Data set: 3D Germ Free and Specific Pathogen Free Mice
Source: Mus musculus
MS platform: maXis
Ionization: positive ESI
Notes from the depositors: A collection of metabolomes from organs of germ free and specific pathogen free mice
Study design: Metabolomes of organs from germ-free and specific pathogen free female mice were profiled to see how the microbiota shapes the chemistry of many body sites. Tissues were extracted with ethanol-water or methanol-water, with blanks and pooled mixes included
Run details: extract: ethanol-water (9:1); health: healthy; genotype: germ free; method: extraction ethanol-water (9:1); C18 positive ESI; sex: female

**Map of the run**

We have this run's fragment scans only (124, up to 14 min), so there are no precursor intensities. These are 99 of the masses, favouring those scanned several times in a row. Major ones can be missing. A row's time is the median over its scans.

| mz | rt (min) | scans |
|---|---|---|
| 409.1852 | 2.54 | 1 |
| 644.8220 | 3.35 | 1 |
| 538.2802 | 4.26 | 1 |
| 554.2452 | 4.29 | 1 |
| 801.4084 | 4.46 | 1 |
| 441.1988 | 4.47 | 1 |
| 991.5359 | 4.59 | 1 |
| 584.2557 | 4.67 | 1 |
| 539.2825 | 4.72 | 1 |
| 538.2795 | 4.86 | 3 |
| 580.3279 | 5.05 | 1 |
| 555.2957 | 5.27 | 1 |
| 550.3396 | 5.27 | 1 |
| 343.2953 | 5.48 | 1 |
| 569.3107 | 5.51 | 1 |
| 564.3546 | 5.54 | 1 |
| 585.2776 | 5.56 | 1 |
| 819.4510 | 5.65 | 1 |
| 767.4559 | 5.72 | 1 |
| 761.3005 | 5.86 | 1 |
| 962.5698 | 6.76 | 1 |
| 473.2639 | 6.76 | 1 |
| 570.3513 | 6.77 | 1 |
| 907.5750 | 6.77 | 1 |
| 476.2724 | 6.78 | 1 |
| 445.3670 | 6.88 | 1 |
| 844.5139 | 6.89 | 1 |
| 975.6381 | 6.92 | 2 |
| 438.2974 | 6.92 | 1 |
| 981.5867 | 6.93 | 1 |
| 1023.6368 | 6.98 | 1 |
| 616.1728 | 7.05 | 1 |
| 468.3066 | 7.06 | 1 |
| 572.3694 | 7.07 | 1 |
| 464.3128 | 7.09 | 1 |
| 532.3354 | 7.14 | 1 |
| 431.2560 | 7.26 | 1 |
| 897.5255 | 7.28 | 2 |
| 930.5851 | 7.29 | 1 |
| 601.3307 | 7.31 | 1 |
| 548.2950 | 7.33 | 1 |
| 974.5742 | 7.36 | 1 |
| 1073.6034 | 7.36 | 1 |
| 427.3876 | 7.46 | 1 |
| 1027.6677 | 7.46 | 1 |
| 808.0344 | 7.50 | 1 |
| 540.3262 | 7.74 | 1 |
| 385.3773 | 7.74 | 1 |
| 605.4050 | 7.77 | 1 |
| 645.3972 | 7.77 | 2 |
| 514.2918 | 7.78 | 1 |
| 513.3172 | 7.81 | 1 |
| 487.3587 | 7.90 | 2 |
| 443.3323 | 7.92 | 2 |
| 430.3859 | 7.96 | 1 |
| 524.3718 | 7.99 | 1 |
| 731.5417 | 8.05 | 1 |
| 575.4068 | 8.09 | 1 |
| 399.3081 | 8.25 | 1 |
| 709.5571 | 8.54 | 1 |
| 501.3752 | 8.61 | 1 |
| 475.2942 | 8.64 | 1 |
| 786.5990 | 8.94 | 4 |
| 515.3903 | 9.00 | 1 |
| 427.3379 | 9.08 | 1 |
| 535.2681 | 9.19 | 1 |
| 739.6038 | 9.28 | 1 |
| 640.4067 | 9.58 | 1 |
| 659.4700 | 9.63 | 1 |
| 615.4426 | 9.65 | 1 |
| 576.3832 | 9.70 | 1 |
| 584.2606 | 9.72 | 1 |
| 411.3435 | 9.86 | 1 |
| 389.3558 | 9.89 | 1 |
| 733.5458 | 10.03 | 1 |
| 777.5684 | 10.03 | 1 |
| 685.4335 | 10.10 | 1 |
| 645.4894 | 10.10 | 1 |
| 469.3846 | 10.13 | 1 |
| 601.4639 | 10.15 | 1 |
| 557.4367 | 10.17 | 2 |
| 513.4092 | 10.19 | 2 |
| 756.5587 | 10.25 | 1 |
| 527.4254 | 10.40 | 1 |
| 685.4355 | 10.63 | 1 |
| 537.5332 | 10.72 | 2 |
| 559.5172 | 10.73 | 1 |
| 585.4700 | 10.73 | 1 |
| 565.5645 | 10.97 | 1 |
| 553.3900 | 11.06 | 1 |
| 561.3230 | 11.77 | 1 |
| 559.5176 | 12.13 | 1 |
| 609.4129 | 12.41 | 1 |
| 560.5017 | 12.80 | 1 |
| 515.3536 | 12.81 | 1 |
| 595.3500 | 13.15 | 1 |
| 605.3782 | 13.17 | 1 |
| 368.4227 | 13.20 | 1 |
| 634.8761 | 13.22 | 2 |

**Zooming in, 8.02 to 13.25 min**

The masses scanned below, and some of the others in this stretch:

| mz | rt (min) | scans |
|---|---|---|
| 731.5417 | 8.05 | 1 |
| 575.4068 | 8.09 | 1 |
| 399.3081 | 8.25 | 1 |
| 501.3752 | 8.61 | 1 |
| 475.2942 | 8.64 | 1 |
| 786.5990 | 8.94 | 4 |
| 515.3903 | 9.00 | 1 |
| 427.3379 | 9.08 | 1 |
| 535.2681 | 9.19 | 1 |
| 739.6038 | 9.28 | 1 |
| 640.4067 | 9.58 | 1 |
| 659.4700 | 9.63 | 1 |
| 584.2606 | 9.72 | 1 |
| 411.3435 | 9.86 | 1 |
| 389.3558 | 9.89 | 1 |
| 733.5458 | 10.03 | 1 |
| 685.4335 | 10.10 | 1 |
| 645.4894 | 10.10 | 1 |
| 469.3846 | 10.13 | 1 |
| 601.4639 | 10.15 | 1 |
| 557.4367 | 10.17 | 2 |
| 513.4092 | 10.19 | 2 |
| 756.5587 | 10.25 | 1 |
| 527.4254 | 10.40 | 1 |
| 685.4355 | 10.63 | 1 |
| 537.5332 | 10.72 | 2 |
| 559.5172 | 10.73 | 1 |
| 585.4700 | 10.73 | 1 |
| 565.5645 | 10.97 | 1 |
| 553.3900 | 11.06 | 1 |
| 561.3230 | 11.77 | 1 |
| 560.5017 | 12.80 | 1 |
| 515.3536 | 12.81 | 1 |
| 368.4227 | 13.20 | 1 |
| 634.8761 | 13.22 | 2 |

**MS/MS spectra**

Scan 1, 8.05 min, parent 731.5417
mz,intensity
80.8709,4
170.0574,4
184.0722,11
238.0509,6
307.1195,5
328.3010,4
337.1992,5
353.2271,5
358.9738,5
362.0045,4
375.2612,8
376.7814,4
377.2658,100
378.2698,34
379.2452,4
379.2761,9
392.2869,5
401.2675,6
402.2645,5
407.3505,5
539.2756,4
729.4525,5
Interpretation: The ion is C42H76NaO8+. A better scan would help confirm this. Confidence 0.91.
Fragment ions: 379.2452 = C20H36NaO5+ | 377.2658 = C21H38NaO4+ | 353.2271 = C27H29+ | 307.1195 = C16H19O6+

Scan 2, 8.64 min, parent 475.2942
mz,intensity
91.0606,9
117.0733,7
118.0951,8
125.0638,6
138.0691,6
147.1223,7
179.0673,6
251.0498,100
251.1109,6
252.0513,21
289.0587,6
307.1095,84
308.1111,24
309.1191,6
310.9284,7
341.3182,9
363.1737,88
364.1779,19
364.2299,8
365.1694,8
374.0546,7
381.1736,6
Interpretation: Likely formula C28H43O4P ([M+H]+, ion C28H44O4P+). A better scan would help confirm this. Confidence 0.72.
Possible structures for C28H43O4P [M+H]+ (probability): CC(C)(C)CC(C)(C)c1ccc(OP(=O)(O)Oc2ccc(C(C)(C)CC(C)(C)C)cc2)cc1 31% | bis(2,4-ditert-butylphenyl) hydrogen phosphate, CC(C)(C)c1ccc(OP(=O)(O)Oc2ccc(C(C)(C)C)cc2C(C)(C)C)c(C(C)(C)C)c1 9% | bis(4-octylphenyl) hydrogen phosphate, CCCCCCCCc1ccc(OP(=O)(O)Oc2ccc(CCCCCCCC)cc2)cc1 4% | CC(C)(C)CC(C)(C)c1ccccc1OP(=O)(O)Oc1ccccc1C(C)(C)CC(C)(C)C 3% | something else 53%
Fragment ions: 363.1737 = C20H28O4P+ (C8H16 lost) | 341.3182 = C25H41+ (C3H3O4P lost) | 307.1095 = C16H20O4P+ (C12H24 lost)

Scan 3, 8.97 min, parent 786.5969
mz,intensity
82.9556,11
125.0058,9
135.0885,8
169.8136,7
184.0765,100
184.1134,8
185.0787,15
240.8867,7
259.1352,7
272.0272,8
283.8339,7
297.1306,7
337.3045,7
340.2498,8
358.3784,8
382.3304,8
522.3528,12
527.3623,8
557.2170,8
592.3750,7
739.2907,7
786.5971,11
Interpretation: Ion formula probably C44H85NO8P+. Confidence 0.89. Class: Glycerophospholipids.
Fragment ions: 786.5971 = precursor | 522.3528 = C26H53NO7P+ | 382.3304 = C23H44NO3+ | 340.2498 = C19H34NO4+ | 184.0765 = C12H10NO+

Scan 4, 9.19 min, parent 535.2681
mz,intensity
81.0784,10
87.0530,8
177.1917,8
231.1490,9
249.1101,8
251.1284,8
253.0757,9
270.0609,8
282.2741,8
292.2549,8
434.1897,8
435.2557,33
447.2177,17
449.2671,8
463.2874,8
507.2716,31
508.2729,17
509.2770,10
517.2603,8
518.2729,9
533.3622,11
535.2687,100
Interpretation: Mass differences fit H2O to 517.2603, CO to 507.2716, C3H2O3 to 449.2671.

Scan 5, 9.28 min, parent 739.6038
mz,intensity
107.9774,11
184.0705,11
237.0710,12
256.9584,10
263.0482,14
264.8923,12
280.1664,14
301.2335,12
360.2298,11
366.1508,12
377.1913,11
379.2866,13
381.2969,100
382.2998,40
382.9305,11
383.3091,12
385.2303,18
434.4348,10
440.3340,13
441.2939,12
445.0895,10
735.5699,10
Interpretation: The ion is C42H84NaO8+. A better scan would help confirm this.

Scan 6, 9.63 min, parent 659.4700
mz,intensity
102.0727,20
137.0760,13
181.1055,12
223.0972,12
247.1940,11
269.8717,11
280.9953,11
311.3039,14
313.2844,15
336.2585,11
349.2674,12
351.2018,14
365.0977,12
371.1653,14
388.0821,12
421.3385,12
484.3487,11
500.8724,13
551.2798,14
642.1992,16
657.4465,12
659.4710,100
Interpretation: Ion formula probably C34H68NaO10+. Another ion of the same compound would help confirm this. Much of the strong signal is not assigned to this ion.

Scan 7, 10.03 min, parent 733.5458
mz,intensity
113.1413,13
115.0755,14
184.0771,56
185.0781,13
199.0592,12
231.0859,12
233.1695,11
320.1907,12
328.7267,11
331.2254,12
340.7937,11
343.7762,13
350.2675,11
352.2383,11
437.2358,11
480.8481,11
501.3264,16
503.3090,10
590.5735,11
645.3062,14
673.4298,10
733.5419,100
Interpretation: Small ions: 115.0755 C6H11O2+.

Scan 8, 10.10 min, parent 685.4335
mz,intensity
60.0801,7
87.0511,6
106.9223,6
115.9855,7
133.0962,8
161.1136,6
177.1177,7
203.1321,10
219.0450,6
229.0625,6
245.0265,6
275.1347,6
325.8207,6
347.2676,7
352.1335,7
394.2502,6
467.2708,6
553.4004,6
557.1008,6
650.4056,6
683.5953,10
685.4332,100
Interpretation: The ion is C42H63NaO4P+. Another ion of the same compound would help confirm this.

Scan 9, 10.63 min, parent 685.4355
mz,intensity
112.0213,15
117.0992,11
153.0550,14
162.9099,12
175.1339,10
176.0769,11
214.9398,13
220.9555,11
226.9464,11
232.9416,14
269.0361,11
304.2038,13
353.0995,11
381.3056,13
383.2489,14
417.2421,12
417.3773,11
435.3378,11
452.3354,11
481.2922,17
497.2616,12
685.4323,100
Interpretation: The ion is C42H63NaO4P+. Another ion of the same compound would help confirm this.

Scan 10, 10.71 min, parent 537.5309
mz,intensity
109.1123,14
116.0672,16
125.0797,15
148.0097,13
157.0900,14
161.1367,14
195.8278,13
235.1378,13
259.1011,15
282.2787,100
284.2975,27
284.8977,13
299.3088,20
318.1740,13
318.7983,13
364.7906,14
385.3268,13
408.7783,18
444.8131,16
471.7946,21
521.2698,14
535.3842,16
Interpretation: Ion formula probably C34H69N2O2+. A better scan would help confirm this. Much of the strong signal is not assigned to this ion.

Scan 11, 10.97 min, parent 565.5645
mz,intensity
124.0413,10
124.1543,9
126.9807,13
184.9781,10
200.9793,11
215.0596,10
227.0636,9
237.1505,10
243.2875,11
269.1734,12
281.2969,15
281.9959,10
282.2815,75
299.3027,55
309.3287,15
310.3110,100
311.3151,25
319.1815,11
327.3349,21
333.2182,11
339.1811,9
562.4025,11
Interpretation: Ion formula probably C36H73N2O2+.

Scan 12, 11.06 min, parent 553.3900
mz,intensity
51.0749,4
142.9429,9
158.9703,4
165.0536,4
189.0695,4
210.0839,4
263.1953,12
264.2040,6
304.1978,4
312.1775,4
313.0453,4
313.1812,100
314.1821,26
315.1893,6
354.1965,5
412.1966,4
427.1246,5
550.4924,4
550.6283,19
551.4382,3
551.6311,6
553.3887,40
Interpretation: Ion formula probably C30H58NaO5S+. A better scan would help confirm this. Confidence 0.65.
Possible structures for C30H58O5S [M+Na]+ (probability): Didodecyl 3,3'-sulphinylbispropionate, CCCCCCCCCCCCOC(=O)CC[S+]([O-])CCC(=O)OCCCCCCCCCCCC 20% | something else 80%
Fragment ions: 553.3887 = precursor | 313.1812 = C15H30NaO3S+

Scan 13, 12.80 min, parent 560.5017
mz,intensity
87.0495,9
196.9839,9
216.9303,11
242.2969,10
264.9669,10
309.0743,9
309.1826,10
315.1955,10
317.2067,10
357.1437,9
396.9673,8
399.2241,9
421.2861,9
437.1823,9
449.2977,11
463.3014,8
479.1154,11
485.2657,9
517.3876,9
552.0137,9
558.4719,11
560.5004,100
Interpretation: The ion is C34H67NNaO3+. Another ion of the same compound would help confirm this.

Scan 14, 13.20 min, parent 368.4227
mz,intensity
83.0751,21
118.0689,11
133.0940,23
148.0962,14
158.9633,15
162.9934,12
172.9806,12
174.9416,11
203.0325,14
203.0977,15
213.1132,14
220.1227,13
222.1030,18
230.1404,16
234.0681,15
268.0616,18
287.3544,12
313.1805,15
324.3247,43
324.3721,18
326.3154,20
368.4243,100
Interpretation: Ion formula probably C25H54N+. A better scan would help confirm this. Much of the strong signal is not assigned to this ion.

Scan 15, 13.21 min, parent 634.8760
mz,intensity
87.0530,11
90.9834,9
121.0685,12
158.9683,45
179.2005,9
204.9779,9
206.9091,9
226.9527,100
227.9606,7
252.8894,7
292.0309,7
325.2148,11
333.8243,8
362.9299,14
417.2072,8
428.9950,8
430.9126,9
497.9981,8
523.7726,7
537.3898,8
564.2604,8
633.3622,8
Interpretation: Reads as salt cluster ion. A better scan would help confirm this. Confidence 0.78.

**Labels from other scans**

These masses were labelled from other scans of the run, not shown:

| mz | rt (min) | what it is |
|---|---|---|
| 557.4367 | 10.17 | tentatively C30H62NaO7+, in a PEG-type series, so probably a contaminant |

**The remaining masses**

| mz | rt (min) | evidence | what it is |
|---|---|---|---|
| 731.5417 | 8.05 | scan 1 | probably C42H76NaO8+ |
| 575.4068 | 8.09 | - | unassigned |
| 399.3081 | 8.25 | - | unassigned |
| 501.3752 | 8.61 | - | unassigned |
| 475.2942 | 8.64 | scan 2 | probably C28H43O4P [M+H]+ |
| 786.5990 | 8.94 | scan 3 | tentatively C44H85NO8P+ |
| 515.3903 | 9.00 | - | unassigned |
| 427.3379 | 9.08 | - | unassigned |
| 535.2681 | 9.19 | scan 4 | unassigned |
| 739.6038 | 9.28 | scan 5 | probably C42H84NaO8+ |
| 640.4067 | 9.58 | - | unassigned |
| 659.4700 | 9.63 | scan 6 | tentatively C34H68NaO10+ (the spectrum may be mixed) |
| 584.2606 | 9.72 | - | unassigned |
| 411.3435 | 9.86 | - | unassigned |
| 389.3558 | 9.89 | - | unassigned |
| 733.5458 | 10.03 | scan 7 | unassigned |
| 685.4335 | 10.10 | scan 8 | probably C42H63NaO4P+ |
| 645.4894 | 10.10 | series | likely an ethoxylated polymer, in a series 44.026 Da apart in neutral mass |
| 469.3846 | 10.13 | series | likely an ethoxylated polymer, in a series 44.026 Da apart in neutral mass |
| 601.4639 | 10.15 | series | likely an ethoxylated polymer, in a series 44.026 Da apart in neutral mass |
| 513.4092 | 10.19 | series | likely an ethoxylated polymer, in a series 44.026 Da apart in neutral mass |
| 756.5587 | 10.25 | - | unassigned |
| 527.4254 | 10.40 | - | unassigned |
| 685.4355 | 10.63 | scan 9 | probably C42H63NaO4P+ |
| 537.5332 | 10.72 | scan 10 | tentatively C34H69N2O2+ (the spectrum may be mixed) |
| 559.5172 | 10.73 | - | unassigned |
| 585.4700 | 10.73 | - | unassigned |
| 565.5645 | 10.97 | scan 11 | tentatively C36H73N2O2+ |
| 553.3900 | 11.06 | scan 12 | tentatively C30H58NaO5S+ |
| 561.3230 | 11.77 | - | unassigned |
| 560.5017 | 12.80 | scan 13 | probably C34H67NNaO3+ |
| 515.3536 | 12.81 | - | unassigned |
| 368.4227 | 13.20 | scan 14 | tentatively C25H54N+ (the spectrum may be mixed) |
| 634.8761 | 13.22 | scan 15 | probably a salt cluster ion |